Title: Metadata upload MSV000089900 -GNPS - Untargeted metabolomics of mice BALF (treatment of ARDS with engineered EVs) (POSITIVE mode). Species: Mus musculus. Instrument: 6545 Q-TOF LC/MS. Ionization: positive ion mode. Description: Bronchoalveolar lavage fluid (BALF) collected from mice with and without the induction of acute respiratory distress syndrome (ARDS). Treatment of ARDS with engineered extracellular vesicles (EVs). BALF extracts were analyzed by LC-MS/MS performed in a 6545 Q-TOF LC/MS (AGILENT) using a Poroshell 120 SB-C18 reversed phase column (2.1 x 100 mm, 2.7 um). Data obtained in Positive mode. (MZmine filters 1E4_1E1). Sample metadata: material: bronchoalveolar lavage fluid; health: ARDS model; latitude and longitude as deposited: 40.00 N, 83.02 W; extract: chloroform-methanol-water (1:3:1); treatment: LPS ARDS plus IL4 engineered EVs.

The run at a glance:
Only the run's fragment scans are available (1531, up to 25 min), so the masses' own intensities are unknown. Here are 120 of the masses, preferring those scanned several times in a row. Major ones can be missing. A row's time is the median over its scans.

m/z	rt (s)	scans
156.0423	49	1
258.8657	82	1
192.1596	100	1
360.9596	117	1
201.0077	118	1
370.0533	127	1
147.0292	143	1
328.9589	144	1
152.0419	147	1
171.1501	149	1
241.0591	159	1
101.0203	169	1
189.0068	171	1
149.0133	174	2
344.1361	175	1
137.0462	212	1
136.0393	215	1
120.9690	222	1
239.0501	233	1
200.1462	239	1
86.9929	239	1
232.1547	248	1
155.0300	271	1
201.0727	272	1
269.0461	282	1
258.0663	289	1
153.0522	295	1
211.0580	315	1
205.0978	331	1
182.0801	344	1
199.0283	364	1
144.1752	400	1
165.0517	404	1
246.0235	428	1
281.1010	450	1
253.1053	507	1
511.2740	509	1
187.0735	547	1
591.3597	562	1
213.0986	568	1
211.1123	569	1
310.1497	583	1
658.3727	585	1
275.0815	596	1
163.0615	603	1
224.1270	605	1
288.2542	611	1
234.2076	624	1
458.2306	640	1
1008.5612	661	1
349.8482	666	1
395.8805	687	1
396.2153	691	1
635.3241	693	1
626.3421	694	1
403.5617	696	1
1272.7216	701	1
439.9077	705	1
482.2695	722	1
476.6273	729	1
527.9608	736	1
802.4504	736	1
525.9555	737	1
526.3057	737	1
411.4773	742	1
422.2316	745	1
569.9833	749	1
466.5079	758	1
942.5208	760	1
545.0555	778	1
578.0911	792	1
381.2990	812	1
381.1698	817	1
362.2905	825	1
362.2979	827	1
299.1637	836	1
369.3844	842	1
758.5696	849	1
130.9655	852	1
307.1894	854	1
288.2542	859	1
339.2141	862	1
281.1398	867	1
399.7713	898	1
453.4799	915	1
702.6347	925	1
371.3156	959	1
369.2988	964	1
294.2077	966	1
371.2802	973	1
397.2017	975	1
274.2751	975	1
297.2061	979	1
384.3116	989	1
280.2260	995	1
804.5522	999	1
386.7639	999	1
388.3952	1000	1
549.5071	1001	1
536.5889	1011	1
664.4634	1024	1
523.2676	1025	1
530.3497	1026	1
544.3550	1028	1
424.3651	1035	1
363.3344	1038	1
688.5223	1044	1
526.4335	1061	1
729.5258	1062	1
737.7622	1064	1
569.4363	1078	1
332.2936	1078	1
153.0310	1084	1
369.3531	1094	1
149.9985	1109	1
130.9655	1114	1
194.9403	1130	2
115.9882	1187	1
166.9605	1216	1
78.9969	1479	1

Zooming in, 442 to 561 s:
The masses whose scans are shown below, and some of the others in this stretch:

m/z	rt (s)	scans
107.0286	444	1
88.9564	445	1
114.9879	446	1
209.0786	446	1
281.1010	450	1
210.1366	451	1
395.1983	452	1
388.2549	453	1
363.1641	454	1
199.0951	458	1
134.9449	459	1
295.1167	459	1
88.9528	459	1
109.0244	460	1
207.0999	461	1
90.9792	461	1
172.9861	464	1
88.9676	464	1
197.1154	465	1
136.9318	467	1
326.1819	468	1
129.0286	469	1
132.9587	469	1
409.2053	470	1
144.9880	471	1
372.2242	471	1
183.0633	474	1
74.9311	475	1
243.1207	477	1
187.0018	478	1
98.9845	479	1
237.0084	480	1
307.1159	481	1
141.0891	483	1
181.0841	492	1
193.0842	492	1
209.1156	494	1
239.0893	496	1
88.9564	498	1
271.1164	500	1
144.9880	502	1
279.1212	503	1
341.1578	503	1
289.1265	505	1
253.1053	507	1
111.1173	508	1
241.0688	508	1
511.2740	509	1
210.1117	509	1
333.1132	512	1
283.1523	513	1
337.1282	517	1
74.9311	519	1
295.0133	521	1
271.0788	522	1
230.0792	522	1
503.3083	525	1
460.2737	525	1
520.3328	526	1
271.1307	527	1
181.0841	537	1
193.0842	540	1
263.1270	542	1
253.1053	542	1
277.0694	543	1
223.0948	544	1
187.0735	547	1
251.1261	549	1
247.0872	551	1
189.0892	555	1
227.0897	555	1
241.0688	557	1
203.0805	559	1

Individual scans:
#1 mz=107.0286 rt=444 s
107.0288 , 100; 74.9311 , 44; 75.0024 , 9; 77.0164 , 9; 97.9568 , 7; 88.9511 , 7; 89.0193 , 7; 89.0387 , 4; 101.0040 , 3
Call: Mass differences fit CH4O to 75.0024.

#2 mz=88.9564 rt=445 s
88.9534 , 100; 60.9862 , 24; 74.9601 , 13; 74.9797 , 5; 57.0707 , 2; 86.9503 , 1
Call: Likely inorganic or metal-containing ion.

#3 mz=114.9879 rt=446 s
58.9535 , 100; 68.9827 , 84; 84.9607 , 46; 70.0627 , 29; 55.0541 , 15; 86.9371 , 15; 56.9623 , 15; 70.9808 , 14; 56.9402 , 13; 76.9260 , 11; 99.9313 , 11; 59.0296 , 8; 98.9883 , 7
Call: Likely inorganic or metal-containing ion.

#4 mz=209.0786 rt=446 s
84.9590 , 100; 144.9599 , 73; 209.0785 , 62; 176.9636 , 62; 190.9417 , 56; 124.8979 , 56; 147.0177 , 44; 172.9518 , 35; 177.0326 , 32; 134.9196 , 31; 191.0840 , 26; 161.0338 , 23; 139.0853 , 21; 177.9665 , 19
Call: Ion formula probably C9H14NaO4+. Another ion of the same compound would help confirm this. Much of the strong signal is not assigned to this ion.

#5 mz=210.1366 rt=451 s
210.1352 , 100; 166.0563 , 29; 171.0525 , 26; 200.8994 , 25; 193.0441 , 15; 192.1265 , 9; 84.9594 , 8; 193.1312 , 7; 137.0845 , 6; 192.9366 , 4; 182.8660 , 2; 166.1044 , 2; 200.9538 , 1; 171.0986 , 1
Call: Ion formula probably C9H16N5O+. This scan alone may not settle the call.

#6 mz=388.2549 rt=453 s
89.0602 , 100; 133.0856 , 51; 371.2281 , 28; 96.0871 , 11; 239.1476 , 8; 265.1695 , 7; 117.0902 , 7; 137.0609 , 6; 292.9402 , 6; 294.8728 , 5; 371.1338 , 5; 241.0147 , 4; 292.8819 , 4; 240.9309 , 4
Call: [M+NH4]+ of C16H34O9, probably Octaethylene glycol, OCCOCCOCCOCCOCCOCCOCCOCCO. Likely class: Organooxygen compounds. This scan alone may not settle the call.
Ranked candidates for C16H34O9 [M+NH4]+:
Octaethylene glycol, OCCOCCOCCOCCOCCOCCOCCOCCO, p=0.84
not listed, p=0.16
Peak formulas, by exact mass:
371.2281: C16H35O9+ (loss of NH3)
239.1476: C10H23O6+ (piece *OCCOCCOCCOCCOCCO)
133.0856: C6H13O3+ (piece *CCOCCOCCO)
117.0902: C6H13O2+
89.0602: C4H9O2+ (piece *CCOCCO)

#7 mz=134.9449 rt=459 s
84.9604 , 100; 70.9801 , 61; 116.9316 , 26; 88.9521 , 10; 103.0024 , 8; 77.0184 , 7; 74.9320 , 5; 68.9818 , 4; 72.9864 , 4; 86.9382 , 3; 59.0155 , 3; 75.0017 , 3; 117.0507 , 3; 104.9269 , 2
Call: Likely inorganic or metal-containing ion.

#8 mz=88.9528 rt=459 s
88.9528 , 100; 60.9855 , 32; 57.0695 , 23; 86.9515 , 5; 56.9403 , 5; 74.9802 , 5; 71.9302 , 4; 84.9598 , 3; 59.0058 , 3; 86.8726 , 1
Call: Likely inorganic or metal-containing ion.

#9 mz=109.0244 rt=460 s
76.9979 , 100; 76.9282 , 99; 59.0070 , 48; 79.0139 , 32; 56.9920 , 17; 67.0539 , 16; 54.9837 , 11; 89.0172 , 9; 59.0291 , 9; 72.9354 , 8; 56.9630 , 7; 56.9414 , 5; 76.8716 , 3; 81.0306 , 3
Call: Mass differences fit CH2O to 79.0139, CH4O to 76.9979.

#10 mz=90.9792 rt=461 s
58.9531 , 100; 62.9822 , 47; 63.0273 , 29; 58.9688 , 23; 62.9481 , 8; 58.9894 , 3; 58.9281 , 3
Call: Likely inorganic or metal-containing ion.

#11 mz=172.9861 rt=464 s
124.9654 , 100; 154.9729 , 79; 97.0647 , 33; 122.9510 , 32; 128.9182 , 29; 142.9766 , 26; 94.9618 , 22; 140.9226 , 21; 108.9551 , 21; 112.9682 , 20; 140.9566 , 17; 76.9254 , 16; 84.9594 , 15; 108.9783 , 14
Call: Likely inorganic or metal-containing ion. This scan alone may not settle the call.

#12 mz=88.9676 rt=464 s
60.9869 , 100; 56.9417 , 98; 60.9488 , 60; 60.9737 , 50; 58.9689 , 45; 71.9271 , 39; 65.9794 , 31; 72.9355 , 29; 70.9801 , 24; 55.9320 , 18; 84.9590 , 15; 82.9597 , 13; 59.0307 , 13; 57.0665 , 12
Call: Likely inorganic or metal-containing ion.

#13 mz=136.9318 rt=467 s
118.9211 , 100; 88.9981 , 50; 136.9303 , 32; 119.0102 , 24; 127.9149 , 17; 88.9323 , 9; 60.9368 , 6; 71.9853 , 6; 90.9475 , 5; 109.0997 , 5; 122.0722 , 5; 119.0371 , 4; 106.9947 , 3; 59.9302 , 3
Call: Likely inorganic or metal-containing ion.

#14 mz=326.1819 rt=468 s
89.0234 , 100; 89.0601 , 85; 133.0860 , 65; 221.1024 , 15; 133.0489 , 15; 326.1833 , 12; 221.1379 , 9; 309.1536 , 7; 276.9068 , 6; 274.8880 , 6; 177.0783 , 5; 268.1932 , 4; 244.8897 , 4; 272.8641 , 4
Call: [M+NH4]+ of C13H24O8, probably 1,3,6,9,12,15,18-heptaoxacycloicosan-2-one, O=C1OCCOCCOCCOCCOCCOCCO1.
Ranked candidates for C13H24O8 [M+NH4]+:
1,3,6,9,12,15,18-heptaoxacycloicosan-2-one, O=C1OCCOCCOCCOCCOCCOCCO1, p=0.71
not listed, p=0.29
Peak formulas, by exact mass:
326.1833: C13H28NO8+ precursor
309.1536: C13H25O8+ (loss of NH3)
221.1379: C10H21O5+ (loss of C3H7NO3)
221.1024: C9H17O6+ (loss of C4H11NO2)
133.0860: C6H13O3+ (loss of C7H15NO5)
133.0489: C5H9O4+ (loss of C8H19NO4)
89.0601: C4H9O2+
89.0234: C3H5O3+

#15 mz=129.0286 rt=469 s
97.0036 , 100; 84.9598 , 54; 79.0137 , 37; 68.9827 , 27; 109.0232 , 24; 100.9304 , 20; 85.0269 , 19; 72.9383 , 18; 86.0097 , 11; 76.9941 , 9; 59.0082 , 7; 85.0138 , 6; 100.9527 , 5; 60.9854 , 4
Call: Likely inorganic or metal-containing ion. This scan alone may not settle the call.

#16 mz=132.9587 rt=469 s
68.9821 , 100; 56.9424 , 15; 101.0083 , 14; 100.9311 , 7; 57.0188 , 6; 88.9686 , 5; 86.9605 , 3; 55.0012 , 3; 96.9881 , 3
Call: Likely inorganic or metal-containing ion.

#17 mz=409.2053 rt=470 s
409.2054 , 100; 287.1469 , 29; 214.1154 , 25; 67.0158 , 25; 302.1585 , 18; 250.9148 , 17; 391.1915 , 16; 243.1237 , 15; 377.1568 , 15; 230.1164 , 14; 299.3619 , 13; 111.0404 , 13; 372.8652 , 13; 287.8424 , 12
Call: Not annotated.

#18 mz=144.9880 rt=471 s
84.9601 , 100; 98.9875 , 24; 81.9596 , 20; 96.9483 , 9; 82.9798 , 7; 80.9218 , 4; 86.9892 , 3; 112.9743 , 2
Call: Likely inorganic or metal-containing ion.

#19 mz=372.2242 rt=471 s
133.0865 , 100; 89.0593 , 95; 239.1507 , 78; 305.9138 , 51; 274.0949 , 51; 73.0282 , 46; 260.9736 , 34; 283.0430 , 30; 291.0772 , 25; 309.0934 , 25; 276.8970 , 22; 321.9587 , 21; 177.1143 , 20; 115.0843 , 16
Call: Ion formula probably C15H34NO9+. Much of the strong signal is not assigned to this ion.

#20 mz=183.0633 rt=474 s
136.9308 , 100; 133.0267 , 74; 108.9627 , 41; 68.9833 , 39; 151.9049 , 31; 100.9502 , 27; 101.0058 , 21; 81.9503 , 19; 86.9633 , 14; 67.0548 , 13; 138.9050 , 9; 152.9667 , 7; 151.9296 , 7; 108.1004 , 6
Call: Ion formula probably C7H12NaO4+. This scan alone may not settle the call. Much of the strong signal is not assigned to this ion.

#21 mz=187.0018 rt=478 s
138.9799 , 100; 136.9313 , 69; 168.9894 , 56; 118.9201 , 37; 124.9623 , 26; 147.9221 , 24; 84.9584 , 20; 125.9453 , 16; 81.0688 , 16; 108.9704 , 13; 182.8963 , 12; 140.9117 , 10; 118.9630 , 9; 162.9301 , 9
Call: Likely inorganic or metal-containing ion.

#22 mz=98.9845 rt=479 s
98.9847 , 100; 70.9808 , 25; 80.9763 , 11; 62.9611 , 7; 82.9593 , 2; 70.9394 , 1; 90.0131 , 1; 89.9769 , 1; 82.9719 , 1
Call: Likely inorganic or metal-containing ion. This scan alone may not settle the call.

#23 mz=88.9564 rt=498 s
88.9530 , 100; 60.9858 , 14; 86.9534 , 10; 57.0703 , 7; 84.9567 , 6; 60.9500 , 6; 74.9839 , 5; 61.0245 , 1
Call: Likely inorganic or metal-containing ion.

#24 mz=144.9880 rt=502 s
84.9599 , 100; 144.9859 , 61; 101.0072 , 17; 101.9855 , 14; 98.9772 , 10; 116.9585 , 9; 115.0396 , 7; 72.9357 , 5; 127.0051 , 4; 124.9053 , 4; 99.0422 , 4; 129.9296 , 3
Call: Likely inorganic or metal-containing ion.

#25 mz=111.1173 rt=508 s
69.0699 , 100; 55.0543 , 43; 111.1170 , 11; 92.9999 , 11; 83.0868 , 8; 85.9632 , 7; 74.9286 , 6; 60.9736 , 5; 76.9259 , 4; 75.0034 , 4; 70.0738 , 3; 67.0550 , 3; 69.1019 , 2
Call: Likely formula C8H16O ([M+H-H2O]+, ion C8H15+). This scan alone may not settle the call.
Peak formulas, by exact mass:
111.1170: C8H15+ precursor
69.0699: C5H9+ (loss of C3H6)
55.0543: C4H7+ (loss of C4H8)

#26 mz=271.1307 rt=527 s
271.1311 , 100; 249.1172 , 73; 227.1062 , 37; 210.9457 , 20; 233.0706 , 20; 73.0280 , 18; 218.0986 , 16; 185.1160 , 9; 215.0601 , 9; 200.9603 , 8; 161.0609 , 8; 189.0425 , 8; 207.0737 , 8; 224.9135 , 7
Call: Unknown.

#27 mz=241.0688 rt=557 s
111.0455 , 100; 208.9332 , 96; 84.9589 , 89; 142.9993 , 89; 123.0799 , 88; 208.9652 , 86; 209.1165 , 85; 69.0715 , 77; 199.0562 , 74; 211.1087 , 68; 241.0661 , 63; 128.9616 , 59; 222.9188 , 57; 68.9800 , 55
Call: Unassigned.

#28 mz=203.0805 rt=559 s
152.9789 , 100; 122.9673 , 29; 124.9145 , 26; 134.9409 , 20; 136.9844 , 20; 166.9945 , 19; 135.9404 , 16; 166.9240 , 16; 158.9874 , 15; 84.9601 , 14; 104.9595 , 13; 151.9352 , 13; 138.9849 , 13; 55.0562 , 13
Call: No confident match or formula.

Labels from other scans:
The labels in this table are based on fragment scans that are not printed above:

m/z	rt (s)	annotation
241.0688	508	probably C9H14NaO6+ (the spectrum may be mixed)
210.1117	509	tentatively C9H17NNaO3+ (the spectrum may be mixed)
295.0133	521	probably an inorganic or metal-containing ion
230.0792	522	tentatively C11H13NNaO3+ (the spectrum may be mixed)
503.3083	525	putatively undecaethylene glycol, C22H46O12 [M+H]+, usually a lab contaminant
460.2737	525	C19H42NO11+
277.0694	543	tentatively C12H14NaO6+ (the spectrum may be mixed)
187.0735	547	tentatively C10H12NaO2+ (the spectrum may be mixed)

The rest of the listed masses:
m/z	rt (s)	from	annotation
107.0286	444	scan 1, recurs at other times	unlabelled (perhaps background, or a peak's tail)
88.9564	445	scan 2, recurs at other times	probably an inorganic or metal-containing ion (perhaps background, or a peak's tail)
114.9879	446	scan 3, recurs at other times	probably an inorganic or metal-containing ion (perhaps background, or a peak's tail)
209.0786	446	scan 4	tentatively C9H14NaO4+ (the spectrum may be mixed)
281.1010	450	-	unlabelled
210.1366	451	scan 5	tentatively C9H16N5O+
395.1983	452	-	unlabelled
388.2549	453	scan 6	likely Octaethylene glycol, C16H34O9 [M+NH4]+, usually a lab contaminant
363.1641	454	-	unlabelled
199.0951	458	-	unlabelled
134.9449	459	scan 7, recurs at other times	probably an inorganic or metal-containing ion (perhaps background, or a peak's tail)
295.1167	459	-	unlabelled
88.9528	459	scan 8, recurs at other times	probably an inorganic or metal-containing ion (perhaps background, or a peak's tail)
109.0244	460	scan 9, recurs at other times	unlabelled (perhaps background, or a peak's tail)
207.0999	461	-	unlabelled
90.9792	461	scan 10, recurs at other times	probably an inorganic or metal-containing ion (perhaps background, or a peak's tail)
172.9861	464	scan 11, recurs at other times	probably an inorganic or metal-containing ion (perhaps background, or a peak's tail)
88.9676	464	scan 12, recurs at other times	probably an inorganic or metal-containing ion (perhaps background, or a peak's tail)
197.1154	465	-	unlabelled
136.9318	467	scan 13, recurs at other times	probably an inorganic or metal-containing ion (perhaps background, or a peak's tail)
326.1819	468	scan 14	likely 1,3,6,9,12,15,18-heptaoxacycloicosan-2-one, C13H24O8 [M+NH4]+, usually a lab contaminant
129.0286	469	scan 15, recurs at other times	probably an inorganic or metal-containing ion (perhaps background, or a peak's tail)
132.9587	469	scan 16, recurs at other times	probably an inorganic or metal-containing ion (perhaps background, or a peak's tail)
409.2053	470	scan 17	unlabelled
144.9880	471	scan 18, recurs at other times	probably an inorganic or metal-containing ion (perhaps background, or a peak's tail)
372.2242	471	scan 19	tentatively C15H34NO9+ (the spectrum may be mixed)
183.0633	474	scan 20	tentatively C7H12NaO4+ (the spectrum may be mixed)
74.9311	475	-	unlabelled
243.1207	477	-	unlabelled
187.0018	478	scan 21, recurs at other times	probably an inorganic or metal-containing ion (perhaps background, or a peak's tail)
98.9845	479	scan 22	probably an inorganic or metal-containing ion
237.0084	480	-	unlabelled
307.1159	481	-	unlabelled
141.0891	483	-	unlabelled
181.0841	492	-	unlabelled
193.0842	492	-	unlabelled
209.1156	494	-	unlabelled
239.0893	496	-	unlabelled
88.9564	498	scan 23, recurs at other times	probably an inorganic or metal-containing ion (perhaps background, or a peak's tail)
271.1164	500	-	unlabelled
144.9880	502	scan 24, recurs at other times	probably an inorganic or metal-containing ion (perhaps background, or a peak's tail)
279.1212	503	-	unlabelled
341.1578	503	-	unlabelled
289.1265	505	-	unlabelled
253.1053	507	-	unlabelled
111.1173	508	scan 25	probably C8H16O [M+H-H2O]+
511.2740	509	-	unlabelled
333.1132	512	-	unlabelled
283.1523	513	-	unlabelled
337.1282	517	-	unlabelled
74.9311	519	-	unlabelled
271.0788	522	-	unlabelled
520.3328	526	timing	probably [M+NH4]+ of the molecule that gives 503.3083 (putatively undecaethylene glycol), usually a lab contaminant
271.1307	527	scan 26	unlabelled
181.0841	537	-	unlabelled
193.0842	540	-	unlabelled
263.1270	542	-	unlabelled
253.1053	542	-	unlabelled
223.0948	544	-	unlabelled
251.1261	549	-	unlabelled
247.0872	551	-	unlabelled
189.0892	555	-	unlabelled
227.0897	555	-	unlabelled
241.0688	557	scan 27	unlabelled
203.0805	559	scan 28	unlabelled

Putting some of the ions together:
- At 525 s, 2 masses probably come from one molecule, putatively undecaethylene glycol (C22H46O12), usually a lab contaminant: 503.3083 [M+H]+ and 520.3328 [M+NH4]+.